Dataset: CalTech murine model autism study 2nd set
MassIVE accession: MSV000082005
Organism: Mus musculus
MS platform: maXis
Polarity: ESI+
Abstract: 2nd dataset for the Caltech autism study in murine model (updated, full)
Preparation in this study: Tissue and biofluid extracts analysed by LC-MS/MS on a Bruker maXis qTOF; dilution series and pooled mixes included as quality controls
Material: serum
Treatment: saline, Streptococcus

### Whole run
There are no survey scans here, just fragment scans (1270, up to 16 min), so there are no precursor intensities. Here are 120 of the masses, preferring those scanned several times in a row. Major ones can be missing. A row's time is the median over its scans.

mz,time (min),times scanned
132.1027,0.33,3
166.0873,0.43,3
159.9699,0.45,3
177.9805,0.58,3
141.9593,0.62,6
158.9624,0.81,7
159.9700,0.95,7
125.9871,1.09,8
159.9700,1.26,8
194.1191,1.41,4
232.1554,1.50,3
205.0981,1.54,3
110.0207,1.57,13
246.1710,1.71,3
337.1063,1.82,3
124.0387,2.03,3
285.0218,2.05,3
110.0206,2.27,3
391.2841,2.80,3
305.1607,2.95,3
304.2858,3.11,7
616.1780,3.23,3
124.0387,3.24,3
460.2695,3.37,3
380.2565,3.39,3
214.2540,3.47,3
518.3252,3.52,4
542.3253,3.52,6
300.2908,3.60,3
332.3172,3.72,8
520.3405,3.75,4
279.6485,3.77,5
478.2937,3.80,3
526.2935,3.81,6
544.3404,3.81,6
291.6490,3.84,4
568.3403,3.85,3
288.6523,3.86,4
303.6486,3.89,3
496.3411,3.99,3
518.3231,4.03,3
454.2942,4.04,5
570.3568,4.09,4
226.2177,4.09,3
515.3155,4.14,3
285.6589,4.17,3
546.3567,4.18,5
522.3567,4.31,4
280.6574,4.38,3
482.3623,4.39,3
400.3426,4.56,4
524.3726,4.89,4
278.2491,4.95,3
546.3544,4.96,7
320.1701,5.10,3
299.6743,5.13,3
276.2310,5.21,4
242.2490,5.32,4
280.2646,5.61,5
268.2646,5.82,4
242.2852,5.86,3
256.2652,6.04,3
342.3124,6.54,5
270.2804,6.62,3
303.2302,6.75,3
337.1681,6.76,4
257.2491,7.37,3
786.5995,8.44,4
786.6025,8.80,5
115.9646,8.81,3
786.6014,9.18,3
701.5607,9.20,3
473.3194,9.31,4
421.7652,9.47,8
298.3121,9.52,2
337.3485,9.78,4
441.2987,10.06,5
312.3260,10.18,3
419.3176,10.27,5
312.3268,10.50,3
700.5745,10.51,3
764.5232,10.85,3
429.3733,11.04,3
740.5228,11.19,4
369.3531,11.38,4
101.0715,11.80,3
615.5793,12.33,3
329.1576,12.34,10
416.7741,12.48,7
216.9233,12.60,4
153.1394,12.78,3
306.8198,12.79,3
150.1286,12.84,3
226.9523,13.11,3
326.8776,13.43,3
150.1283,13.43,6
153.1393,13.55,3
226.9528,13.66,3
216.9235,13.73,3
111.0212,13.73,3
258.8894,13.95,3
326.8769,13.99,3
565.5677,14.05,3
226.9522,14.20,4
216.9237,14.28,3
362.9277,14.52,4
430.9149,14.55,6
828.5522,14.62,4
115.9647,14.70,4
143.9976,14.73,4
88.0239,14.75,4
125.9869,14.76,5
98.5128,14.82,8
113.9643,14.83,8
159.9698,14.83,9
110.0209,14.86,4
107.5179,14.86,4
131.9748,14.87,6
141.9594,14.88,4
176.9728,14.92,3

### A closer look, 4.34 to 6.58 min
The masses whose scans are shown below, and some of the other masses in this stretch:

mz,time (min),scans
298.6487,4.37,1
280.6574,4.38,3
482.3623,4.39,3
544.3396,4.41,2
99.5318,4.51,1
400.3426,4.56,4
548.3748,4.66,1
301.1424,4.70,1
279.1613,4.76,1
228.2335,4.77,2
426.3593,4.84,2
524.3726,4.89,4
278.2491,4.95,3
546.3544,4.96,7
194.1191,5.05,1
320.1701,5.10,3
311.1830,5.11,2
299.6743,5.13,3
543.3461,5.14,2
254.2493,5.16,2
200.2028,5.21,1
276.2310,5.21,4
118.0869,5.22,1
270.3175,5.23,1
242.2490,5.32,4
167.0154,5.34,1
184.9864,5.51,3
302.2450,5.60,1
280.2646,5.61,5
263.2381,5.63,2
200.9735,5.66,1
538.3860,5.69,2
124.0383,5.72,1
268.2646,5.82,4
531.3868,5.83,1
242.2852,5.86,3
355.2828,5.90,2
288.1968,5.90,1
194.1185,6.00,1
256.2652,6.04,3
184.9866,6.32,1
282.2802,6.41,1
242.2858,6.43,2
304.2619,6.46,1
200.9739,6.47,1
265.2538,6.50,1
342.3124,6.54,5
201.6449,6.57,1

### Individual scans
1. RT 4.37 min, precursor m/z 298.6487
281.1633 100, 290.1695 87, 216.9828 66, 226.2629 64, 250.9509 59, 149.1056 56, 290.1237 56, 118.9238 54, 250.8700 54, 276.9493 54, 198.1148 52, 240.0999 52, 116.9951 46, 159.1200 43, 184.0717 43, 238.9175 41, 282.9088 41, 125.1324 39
No confident match or formula.

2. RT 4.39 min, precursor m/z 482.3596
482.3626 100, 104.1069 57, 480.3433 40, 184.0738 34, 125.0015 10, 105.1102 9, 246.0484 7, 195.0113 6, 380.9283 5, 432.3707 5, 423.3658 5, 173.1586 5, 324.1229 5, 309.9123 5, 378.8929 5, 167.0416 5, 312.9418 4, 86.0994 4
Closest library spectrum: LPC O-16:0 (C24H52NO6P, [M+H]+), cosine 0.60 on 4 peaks; too weak to name it. Tentative formulas, best first: C24H53NO6P+ 0.27.

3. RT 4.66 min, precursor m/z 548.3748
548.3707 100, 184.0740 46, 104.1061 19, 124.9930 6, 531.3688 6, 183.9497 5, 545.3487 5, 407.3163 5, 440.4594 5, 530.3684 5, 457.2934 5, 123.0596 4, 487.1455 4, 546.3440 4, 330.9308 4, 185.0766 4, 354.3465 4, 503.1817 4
lysophosphatidylcholine; LPC 20:2; C28H54NO7P; [M+H]+.
Peaks: 104.1061: C5H14NO+ | 184.0740: C5H15NO4P+ | 407.3163: C25H43O4+ | 457.2934: C24H44NO5P+• | 548.3707: C28H55NO7P+ precursor

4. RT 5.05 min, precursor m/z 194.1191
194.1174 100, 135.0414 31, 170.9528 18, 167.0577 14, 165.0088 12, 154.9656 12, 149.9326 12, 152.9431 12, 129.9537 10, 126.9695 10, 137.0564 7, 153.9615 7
Best ion formula, uncertain: C11H16NO2+. This scan alone may not settle the call.

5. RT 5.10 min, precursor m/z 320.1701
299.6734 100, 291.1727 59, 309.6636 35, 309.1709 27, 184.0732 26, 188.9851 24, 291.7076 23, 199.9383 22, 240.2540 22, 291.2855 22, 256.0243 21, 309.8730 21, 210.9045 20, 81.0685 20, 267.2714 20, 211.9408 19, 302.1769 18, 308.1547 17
Unassigned.

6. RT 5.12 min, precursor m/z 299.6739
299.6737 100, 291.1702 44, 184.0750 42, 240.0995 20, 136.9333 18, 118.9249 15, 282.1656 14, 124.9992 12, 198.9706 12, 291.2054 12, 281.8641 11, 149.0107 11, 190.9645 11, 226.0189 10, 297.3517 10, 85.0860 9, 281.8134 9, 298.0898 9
Unknown.

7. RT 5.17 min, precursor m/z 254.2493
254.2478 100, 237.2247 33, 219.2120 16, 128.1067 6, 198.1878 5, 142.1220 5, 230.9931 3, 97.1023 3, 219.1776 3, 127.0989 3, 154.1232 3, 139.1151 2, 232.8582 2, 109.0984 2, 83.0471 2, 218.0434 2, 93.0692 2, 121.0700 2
Best ion formula, uncertain: C16H32NO+.

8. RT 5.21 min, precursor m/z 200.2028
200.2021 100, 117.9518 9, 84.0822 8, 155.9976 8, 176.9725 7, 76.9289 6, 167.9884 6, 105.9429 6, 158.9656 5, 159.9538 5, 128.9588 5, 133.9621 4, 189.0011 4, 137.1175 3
Best ion formula, uncertain: C12H26NO+. This scan alone may not settle the call.

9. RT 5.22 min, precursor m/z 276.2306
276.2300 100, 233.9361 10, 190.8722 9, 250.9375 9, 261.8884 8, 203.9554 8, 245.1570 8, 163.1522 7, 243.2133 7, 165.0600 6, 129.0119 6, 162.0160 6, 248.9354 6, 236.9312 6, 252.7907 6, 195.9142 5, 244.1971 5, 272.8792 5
Ion formula C16H31NNaO+; adduct and structure open. Another ion of the same compound would help confirm this.

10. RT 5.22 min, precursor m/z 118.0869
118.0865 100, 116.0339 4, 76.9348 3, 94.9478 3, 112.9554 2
Best ion formula, uncertain: C5H12NO2+. This scan alone may not settle the call.

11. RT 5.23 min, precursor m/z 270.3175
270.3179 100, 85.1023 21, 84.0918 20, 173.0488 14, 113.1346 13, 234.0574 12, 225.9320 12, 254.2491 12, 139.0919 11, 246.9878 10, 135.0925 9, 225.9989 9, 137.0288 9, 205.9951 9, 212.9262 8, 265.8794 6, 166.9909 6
Best ion formula, uncertain: C18H40N+. This scan alone may not settle the call.

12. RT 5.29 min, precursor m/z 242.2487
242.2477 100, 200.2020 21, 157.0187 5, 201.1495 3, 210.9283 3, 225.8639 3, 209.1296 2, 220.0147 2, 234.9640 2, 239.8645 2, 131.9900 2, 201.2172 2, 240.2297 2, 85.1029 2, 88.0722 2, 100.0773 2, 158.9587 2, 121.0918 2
Best ion formula, uncertain: C15H32NO+.

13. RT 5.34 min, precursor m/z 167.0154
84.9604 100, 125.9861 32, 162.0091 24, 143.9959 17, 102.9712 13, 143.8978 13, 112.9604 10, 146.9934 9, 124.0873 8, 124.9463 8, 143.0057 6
Probably not a sample metabolite as such: manganese adduct ion, MnC6H10NO+.

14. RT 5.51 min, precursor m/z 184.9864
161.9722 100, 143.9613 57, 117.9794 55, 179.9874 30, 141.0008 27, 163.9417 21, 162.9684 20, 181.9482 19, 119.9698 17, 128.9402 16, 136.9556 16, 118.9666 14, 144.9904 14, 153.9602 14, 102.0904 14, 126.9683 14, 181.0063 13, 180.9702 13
Likely inorganic or metal-containing ion. This scan alone may not settle the call.

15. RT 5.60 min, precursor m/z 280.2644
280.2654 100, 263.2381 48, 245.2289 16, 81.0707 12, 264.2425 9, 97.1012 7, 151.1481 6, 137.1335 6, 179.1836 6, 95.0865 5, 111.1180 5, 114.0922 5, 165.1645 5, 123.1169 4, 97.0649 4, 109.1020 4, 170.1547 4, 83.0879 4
Ion formula C18H34NO+; adduct and structure open.
Peaks: 81.0707: C6H9+ (loss of C12H25NO) | 95.0865: C7H11+ (loss of C11H23NO) | 97.0649: C6H9O+ (loss of C12H25N) | 97.1012: C7H13+ (loss of C11H21NO) | 109.1020: C8H13+ (loss of C10H21NO) | 111.1180: C8H15+ (loss of C10H19NO) | 114.0922: C6H12NO+ (loss of C12H22) | 123.1169: C9H15+ (loss of C9H19NO) | 137.1335: C10H17+ (loss of C8H17NO) | 151.1481: C11H19+ (loss of C7H15NO) | 165.1645: C12H21+ (loss of C6H13NO) | 170.1547: C10H20NO+ (loss of C8H14) | 263.2381: C18H31O+ (loss of NH3) | 280.2654: C18H34NO+ precursor

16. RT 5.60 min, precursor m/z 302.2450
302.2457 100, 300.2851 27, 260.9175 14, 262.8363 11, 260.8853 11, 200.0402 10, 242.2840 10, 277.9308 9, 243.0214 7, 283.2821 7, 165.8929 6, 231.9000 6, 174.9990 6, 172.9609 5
Ion formula C18H33NNaO+; adduct and structure open. Another ion of the same compound would help confirm this.

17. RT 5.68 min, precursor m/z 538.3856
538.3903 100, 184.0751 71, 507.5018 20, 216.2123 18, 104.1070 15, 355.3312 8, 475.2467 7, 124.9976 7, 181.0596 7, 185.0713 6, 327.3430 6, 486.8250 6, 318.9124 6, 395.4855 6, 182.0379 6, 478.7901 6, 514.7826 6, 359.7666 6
Fragments are those of a lysophosphatidylcholine. Mass fits LPC 19:0, C27H56NO7P, as [M+H]+. Branching and the place of the chain on the backbone are not determined.
Peaks: 104.1070: C5H14NO+ | 538.3903: C27H57NO7P+ precursor

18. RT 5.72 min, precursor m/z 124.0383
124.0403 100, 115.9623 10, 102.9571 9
Best ion formula, uncertain: C6H6NO2+. This scan alone may not settle the call.

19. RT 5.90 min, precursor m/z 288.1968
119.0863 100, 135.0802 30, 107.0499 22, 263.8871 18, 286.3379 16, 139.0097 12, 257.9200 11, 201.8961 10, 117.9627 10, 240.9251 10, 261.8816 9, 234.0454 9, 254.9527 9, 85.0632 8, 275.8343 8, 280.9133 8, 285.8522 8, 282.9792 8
Ion formula C18H26NO2+; adduct and structure open.
Peaks: 107.0499: C7H7O+ (loss of C11H19NO) | 119.0863: C9H11+ (loss of C9H15NO2) | 135.0802: C9H11O+ (loss of C9H15NO)

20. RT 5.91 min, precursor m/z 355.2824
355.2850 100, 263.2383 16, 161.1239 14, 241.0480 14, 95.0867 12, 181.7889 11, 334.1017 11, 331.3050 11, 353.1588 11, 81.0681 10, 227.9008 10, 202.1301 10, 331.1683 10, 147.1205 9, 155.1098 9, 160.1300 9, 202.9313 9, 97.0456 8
Best ion formula, uncertain: C21H39O4+. This scan alone may not settle the call.

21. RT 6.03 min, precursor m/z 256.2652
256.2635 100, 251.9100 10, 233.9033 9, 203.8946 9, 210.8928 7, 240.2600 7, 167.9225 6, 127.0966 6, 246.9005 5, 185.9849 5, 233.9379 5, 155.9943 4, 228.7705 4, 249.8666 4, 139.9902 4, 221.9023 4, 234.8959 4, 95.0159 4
Best ion formula, uncertain: C16H34NO+. This scan alone may not settle the call.

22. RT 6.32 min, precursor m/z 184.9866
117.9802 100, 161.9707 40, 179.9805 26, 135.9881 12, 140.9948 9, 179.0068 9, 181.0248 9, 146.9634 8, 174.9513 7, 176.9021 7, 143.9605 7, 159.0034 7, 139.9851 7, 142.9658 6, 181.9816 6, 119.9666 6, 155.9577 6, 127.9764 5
Likely inorganic or metal-containing ion.

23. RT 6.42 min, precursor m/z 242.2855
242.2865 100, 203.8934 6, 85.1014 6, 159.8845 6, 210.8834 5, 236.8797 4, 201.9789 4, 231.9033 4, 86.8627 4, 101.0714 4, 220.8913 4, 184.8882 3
Best ion formula, uncertain: C16H36N+.

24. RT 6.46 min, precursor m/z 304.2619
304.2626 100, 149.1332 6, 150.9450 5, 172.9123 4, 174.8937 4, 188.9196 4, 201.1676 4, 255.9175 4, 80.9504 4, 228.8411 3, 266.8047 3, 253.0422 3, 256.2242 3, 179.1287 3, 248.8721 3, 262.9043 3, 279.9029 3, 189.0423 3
Best ion formula, uncertain: C20H34NO+. This scan alone may not settle the call.

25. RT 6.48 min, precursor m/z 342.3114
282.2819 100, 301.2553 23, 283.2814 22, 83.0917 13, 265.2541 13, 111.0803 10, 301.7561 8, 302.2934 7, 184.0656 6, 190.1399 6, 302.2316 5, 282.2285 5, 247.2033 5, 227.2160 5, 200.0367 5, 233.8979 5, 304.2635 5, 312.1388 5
Tentative formulas, best first: C19H40N3O2+ 0.11.

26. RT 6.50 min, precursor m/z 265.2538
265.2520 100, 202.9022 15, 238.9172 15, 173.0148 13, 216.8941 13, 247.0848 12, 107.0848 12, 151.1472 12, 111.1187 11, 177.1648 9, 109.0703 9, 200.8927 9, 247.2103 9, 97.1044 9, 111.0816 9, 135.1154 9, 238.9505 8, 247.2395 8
Ion formula C18H33O+; adduct and structure open. This scan alone may not settle the call.

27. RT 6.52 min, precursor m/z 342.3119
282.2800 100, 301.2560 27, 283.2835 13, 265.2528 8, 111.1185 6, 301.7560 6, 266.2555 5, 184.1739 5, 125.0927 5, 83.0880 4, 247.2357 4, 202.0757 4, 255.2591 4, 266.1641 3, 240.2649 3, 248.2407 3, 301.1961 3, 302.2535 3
Best ion formula, uncertain: C19H40N3O2+.
Peaks: 265.2528: C18H33O+ (loss of CH7N3O) | 282.2800: C18H36NO+ (loss of CH4N2O)

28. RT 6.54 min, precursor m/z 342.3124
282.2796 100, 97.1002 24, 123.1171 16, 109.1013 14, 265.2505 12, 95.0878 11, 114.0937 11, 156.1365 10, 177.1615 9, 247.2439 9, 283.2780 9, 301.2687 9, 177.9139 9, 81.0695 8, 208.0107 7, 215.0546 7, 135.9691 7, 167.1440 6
Tentative formulas, best first: C19H40N3O2+ 0.17.

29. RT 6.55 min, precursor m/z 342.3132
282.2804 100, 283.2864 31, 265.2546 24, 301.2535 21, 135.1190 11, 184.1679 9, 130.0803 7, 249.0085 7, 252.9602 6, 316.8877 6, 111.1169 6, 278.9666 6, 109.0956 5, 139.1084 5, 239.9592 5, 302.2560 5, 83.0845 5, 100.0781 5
Tentative formulas, best first: C19H40N3O2+ 0.09.

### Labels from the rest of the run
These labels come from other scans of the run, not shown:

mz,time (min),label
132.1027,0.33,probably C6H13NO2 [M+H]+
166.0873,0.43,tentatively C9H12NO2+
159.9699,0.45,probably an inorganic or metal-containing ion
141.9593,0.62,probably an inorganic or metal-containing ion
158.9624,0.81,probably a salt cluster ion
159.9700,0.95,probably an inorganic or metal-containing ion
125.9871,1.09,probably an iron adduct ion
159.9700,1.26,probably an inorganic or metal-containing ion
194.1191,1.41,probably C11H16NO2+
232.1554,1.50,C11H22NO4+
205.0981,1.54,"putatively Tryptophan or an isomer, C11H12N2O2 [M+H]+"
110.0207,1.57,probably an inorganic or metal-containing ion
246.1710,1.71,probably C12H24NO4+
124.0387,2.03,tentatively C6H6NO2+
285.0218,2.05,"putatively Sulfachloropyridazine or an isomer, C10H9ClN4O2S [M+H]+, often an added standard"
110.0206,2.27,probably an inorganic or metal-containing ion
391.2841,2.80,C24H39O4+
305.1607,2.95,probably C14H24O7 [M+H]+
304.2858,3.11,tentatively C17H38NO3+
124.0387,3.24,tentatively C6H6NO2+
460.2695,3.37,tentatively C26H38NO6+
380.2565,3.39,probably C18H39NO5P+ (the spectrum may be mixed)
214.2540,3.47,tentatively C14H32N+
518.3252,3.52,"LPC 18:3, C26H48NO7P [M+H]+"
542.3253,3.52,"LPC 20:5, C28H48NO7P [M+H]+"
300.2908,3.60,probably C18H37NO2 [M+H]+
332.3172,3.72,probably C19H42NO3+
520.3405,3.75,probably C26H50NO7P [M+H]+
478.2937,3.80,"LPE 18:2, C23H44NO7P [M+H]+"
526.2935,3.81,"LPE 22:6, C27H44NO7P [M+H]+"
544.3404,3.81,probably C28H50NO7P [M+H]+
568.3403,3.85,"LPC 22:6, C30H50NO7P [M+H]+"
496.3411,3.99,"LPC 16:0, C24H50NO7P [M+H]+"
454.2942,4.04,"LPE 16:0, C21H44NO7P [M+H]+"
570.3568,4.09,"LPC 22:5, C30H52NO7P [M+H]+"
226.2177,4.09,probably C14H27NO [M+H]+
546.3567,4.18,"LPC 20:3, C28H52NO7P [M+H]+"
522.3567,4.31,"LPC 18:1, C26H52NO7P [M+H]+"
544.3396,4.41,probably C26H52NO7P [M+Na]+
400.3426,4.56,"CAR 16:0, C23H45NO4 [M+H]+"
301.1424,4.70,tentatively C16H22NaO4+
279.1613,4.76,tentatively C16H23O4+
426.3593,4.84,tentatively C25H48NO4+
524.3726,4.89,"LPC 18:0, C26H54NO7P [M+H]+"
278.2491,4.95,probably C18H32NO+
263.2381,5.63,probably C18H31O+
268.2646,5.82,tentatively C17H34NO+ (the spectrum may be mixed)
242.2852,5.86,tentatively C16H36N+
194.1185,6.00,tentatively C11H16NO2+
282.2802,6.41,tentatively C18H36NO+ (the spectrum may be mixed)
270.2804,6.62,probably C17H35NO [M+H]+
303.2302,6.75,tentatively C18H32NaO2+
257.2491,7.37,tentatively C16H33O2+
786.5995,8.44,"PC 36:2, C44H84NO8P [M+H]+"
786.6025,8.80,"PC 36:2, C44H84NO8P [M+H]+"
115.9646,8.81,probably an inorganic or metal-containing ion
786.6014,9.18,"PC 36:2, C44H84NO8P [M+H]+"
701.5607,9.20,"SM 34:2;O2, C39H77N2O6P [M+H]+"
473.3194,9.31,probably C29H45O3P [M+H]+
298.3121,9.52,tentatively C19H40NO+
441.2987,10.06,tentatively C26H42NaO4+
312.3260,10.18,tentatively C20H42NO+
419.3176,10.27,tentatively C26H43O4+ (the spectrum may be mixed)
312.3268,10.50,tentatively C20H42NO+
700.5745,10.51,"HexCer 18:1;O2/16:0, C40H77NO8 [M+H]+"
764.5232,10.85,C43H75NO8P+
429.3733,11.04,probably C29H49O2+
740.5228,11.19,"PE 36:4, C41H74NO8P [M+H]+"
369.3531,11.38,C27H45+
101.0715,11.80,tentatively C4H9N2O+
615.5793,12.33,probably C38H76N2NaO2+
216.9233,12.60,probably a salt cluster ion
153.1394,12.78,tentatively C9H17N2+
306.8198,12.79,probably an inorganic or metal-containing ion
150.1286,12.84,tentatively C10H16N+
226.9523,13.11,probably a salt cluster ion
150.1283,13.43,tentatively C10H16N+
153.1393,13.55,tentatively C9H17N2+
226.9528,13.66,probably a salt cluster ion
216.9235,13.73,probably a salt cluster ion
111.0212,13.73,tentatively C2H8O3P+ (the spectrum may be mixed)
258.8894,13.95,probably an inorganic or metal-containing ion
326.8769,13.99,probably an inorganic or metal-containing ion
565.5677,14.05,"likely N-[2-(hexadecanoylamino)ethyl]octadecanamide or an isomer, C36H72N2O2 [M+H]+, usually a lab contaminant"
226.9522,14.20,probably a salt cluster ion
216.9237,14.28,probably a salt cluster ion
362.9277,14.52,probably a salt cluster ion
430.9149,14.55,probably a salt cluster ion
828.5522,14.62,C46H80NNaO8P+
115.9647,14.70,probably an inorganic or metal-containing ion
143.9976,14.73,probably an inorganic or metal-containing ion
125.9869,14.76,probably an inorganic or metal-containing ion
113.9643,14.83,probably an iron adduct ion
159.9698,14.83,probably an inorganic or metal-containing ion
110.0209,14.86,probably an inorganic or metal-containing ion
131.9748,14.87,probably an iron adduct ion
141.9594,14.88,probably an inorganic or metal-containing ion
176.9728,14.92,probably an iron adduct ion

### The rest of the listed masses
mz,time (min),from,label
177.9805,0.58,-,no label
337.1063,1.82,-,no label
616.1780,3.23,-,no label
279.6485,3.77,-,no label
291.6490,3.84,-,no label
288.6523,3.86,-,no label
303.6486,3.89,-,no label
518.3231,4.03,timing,probably [M+Na]+ of the molecule that gives 496.3411 (LPC 16:0)
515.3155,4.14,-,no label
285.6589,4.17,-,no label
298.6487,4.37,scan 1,no label
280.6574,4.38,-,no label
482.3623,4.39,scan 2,no label
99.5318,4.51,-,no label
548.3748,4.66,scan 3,"LPC 20:2, C28H54NO7P [M+H]+"
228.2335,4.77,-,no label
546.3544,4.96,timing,probably [M+Na]+ of the molecule that gives 524.3726 (LPC 18:0)
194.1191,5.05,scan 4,tentatively C11H16NO2+
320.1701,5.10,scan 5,no label
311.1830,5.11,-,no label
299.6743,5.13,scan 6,no label
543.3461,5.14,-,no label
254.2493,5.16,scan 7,tentatively C16H32NO+
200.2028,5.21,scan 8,tentatively C12H26NO+
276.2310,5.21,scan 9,probably C16H31NNaO+
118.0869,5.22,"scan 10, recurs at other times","tentatively C5H12NO2+ (perhaps background, or a peak's tail)"
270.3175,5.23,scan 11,tentatively C18H40N+
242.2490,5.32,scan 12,tentatively C15H32NO+
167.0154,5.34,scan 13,probably a manganese adduct ion
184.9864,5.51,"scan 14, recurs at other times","probably an inorganic or metal-containing ion (perhaps background, or a peak's tail)"
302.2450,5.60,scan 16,probably C18H33NNaO+
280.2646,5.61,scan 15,C18H34NO+
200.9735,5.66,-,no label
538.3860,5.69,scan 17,"LPC 19:0, C27H56NO7P [M+H]+"
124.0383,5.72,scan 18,tentatively C6H6NO2+
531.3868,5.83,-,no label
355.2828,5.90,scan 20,tentatively C21H39O4+
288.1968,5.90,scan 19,C18H26NO2+
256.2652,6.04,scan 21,tentatively C16H34NO+
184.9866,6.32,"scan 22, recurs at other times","probably an inorganic or metal-containing ion (perhaps background, or a peak's tail)"
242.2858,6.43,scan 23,tentatively C16H36N+
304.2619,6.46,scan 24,tentatively C20H34NO+
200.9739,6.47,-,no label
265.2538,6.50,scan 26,probably C18H33O+
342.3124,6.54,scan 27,tentatively C19H40N3O2+
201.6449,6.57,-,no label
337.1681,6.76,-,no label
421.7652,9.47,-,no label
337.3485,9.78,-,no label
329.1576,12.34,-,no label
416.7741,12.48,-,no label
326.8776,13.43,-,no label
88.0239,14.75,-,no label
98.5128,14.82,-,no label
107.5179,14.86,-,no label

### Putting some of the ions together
- At 3.99 min, 2 masses probably come from one molecule, LPC 16:0 (C24H50NO7P): 496.3411 [M+H]+ and 518.3231 [M+Na]+.
- At 4.89 min, 2 masses probably come from one molecule, LPC 18:0 (C26H54NO7P): 524.3726 [M+H]+ and 546.3544 [M+Na]+.